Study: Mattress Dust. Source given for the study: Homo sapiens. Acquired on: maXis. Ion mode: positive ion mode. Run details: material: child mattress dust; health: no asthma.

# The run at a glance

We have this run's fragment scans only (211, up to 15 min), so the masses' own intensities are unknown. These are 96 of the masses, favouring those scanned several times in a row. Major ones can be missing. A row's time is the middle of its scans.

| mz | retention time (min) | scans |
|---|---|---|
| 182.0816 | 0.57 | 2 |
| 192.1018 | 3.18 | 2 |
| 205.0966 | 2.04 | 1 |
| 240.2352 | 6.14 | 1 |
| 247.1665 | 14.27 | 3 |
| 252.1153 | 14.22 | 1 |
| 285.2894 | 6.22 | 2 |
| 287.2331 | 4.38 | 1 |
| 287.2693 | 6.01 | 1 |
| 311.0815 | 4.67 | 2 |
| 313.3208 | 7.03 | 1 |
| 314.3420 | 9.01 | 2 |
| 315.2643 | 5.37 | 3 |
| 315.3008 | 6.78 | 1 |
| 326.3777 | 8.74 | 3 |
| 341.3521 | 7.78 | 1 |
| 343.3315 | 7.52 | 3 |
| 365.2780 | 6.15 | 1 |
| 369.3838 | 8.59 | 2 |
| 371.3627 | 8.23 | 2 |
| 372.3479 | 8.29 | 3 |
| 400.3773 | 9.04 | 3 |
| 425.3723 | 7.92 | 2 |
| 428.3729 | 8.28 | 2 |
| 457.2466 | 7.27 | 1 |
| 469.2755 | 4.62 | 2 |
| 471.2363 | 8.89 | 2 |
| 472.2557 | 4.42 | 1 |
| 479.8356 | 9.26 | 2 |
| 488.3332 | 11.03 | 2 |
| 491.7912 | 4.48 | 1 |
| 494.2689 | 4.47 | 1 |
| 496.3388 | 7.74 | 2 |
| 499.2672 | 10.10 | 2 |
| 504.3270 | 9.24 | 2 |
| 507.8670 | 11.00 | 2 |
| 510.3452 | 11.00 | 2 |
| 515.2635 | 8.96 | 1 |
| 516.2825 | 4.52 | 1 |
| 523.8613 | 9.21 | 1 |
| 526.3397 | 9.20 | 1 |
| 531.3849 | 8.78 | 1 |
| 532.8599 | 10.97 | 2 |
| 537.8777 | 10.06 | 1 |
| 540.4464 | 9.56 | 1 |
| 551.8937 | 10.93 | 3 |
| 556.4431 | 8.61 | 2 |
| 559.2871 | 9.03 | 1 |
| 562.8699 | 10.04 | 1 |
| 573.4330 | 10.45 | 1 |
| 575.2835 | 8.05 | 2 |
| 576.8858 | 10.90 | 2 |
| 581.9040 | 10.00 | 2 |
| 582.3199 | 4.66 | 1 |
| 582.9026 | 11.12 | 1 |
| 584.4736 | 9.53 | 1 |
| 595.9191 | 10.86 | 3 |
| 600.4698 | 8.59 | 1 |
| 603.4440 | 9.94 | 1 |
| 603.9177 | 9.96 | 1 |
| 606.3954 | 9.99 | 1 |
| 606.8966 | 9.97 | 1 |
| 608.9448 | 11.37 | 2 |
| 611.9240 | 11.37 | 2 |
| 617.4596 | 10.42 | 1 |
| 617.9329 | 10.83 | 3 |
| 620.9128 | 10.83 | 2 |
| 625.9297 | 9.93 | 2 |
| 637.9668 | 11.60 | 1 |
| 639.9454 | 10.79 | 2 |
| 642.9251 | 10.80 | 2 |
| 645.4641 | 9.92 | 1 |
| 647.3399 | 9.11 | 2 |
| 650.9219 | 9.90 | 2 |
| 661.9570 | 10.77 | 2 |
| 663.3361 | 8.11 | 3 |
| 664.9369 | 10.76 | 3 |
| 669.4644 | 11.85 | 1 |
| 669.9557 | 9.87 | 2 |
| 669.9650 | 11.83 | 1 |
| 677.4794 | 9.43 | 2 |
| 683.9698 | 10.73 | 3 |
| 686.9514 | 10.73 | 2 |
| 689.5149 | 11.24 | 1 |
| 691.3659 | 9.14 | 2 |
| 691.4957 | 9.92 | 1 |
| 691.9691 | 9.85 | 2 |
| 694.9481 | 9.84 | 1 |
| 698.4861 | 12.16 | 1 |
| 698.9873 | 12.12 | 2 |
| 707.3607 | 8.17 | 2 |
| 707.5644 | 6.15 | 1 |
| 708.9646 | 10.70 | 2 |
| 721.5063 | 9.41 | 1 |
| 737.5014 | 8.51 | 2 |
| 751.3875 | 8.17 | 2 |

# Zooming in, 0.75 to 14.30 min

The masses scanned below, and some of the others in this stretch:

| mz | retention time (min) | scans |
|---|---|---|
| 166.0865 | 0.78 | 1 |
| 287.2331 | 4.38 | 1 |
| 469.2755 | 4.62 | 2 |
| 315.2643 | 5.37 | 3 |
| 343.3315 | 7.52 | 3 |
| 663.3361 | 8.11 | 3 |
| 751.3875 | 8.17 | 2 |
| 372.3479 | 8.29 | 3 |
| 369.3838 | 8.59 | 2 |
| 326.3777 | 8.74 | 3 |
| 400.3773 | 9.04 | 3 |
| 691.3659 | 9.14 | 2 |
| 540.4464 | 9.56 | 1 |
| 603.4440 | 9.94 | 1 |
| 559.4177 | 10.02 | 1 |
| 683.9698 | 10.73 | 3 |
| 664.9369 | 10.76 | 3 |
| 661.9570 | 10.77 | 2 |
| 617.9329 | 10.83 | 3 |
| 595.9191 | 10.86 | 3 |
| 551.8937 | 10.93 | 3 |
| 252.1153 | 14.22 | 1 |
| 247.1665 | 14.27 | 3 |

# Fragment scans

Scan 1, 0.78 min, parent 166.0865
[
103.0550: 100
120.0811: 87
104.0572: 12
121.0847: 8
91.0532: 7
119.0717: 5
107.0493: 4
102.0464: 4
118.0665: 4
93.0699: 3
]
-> [M+H]+ of C9H11NO2; best candidate, uncertain: Phenylalanine, NC(Cc1ccccc1)C(=O)O. Estimated probability 0.67.
Fragment ions: 120.0811 = C8H10N+ (CH2O2 lost); 107.0493 = C7H7O+ (C2H5NO lost); 103.0550 = C8H7+ (CH5NO2 lost); 91.0532 = C7H7+ (C2H5NO2 lost)
Structure candidates for C9H11NO2 [M+H]+, most likely first: Phenylalanine, NC(Cc1ccccc1)C(=O)O, p=0.67; something else, p=0.33

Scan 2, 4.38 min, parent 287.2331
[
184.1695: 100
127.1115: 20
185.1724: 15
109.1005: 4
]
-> [M+H]+ of C15H30N2O3, probably carboxymethyl-dimethyl-[3-(octanoylamino)propyl]azanium, CCCCCCCC(=O)NCCC[N+](C)(C)CC(=O)[O-]. Estimated probability 0.82.
Fragment ions: 184.1695 = C11H22NO+ (piece *CCCNC(=O)CCCCCCC); 127.1115 = C8H15O+ (piece *C(=O)CCCCCCC)
Structure candidates for C15H30N2O3 [M+H]+, most likely first: carboxymethyl-dimethyl-[3-(octanoylamino)propyl]azanium, CCCCCCCC(=O)NCCC[N+](C)(C)CC(=O)[O-], p=0.82; something else, p=0.18

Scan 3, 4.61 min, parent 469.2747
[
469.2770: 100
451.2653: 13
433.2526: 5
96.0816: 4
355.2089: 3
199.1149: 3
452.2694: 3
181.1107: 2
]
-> [M+H]+ of C21H36N6O6; best candidate, uncertain: O=C(O)CCCCCNc1nc(NCCCCCC(=O)O)nc(NCCCCCC(=O)O)n1. Estimated probability 0.68.
Fragment ions: 469.2770 = precursor; 451.2653 = C21H35N6O5+ (H2O lost); 433.2526 = C21H33N6O4+ (2 H2O lost); 96.0816 = C6H10N+
Structure candidates for C21H36N6O6 [M+H]+, most likely first: O=C(O)CCCCCNc1nc(NCCCCCC(=O)O)nc(NCCCCCC(=O)O)n1, p=0.68; something else, p=0.32

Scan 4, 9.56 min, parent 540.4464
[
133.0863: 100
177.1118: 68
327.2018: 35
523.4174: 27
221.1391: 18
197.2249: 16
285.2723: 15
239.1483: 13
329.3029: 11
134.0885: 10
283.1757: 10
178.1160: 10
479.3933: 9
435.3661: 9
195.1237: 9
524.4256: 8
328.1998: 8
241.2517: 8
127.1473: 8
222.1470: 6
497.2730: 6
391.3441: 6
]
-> C28H62NO8+; most likely C28H58O8 as [M+NH4]+. No structure assigned. This scan alone may not settle the call. Estimated probability 0.85.
Fragment ions: 523.4174 = C28H59O8+ (NH3 lost); 479.3933 = C26H55O7+ (C2H7NO lost); 435.3661 = C24H51O6+ (C4H11NO2 lost); 328.1998 = C13H30NO8+; 327.2018 = C14H31O8+; 283.1757 = C12H27O7+; 241.2517 = C16H33O+; 239.1483 = C10H23O6+; 222.1470 = C13H20NO2+; 197.2249 = C14H29+; 195.1237 = C8H19O5+; 127.1473 = C9H19+
Structure candidates for C28H58O8 [M+NH4]+, most likely first: CCCCCCCCCCCCCCOCCOCCOCCOCCOCCOCCOCCO, p=0.36; something else, p=0.64

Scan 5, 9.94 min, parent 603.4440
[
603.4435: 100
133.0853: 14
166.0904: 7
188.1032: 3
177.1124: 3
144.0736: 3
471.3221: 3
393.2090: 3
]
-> C31H64NaO9+; most likely C31H64O9 as [M+Na]+. No structure assigned. This scan alone may not settle the call. Estimated probability 0.77.
Fragment ions: 603.4435 = precursor; 393.2090 = C16H34NaO9+
Structure candidates for C31H64O9 [M+Na]+, most likely first: CCCCCCCCCCCCCOCCOCCOCCOCCOCCOCCOCCOCCOCC, p=0.12; CCCCCCCCCCCCCCCOCCOCCOCCOCCOCCOCCOCCOCCO, p=0.04; CCCCCCCCCCCCOCC(C)OCC(C)OCC(C)OCCOCCOCCOCCOCCO, p=0.03; something else, p=0.81

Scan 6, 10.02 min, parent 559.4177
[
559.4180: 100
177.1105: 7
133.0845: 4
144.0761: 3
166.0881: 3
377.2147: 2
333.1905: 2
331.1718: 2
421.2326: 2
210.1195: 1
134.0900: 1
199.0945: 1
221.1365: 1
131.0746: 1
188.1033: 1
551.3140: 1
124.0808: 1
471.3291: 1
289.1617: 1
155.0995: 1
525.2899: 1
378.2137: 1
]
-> C29H60NaO8+; most likely C29H60O8 as [M+Na]+. No structure assigned. Estimated probability 0.71.
Fragment ions: 559.4180 = precursor; 471.3291 = C24H48NaO7+ (C5H12O lost); 377.2147 = C16H34NaO8+ (C13H26 lost); 333.1905 = C14H30NaO7+; 331.1718 = C14H28NaO7+
Structure candidates for C29H60O8 [M+Na]+, most likely first: CCCCCCCCCCCCCOCCOCCOCCOCCOCCOCCOCCOCC, p=0.36; CCCCCCCCCCCCCCCOCCOCCOCCOCCOCCOCCOCCO, p=0.15; CCCCCCCCCCCCOCCOCCOCCOCCOCCCCCOCCOCCO, p=0.04; something else, p=0.45

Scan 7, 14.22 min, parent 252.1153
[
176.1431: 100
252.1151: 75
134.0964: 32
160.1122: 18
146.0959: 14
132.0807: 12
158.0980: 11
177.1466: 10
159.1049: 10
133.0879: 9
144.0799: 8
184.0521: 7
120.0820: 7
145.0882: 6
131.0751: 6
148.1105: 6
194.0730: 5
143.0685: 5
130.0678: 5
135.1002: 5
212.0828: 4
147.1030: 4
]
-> Candidate ion formulas, none certain: C14H19ClNO+, score 0.27; C12H18N3OS+, score 0.22.

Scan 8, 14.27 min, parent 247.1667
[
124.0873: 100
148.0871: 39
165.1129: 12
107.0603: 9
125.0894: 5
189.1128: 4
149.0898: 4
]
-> Best ion formula, uncertain: C12H19N6+. Estimated probability 0.74.
Fragment ions: 165.1129 = C8H13N4+ (C4H6N2 lost); 148.0871 = C8H10N3+ (C4H9N3 lost); 124.0873 = C6H10N3+ (C6H9N3 lost); 107.0603 = C6H7N2+ (C6H12N4 lost)

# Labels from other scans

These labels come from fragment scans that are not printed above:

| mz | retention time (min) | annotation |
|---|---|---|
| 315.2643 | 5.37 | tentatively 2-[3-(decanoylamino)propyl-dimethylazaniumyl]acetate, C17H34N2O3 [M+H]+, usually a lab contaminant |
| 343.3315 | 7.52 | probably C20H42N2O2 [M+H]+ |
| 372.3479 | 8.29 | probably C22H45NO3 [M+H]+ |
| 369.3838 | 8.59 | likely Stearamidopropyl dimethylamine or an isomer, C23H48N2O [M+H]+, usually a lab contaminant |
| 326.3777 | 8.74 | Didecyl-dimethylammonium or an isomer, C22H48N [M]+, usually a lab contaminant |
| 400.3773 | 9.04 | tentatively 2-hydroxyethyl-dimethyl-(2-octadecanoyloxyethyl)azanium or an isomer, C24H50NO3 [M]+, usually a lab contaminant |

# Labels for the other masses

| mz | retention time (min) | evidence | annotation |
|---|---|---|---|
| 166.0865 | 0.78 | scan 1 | tentatively Phenylalanine, C9H11NO2 [M+H]+ |
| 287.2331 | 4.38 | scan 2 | likely carboxymethyl-dimethyl-[3-(octanoylamino)propyl]azanium, C15H30N2O3 [M+H]+, usually a lab contaminant |
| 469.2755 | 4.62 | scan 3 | tentatively O=C(O)CCCCCNc1nc(NCCCCCC(=O)O)nc(NCCCCCC(=O)O)n1, C21H36N6O6 [M+H]+, usually a lab contaminant |
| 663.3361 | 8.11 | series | probably a PEG-type polymer or detergent, one of a series 44.026 Da apart in neutral mass |
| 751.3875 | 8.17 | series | probably a PEG-type polymer or detergent, one of a series 44.026 Da apart in neutral mass |
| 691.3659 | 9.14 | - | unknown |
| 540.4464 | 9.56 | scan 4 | probably C28H58O8 [M+NH4]+ |
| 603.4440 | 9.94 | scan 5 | probably C31H64O9 [M+Na]+ |
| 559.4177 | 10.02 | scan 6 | probably C29H60O8 [M+Na]+ |
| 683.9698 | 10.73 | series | probably a PEG-type polymer or detergent, one of a series 44.026 Da apart in neutral mass |
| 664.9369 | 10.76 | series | probably a PEG-type polymer or detergent, one of a series 44.026 Da apart in neutral mass |
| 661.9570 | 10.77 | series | probably a PEG-type polymer or detergent, one of a series 44.026 Da apart in neutral mass |
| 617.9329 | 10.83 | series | probably a PEG-type polymer or detergent, one of a series 44.026 Da apart in neutral mass |
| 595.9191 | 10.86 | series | probably a PEG-type polymer or detergent, one of a series 44.026 Da apart in neutral mass |
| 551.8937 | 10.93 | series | probably a PEG-type polymer or detergent, one of a series 44.026 Da apart in neutral mass |
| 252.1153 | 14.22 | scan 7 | unknown |
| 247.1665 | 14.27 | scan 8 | tentatively C12H19N6+ |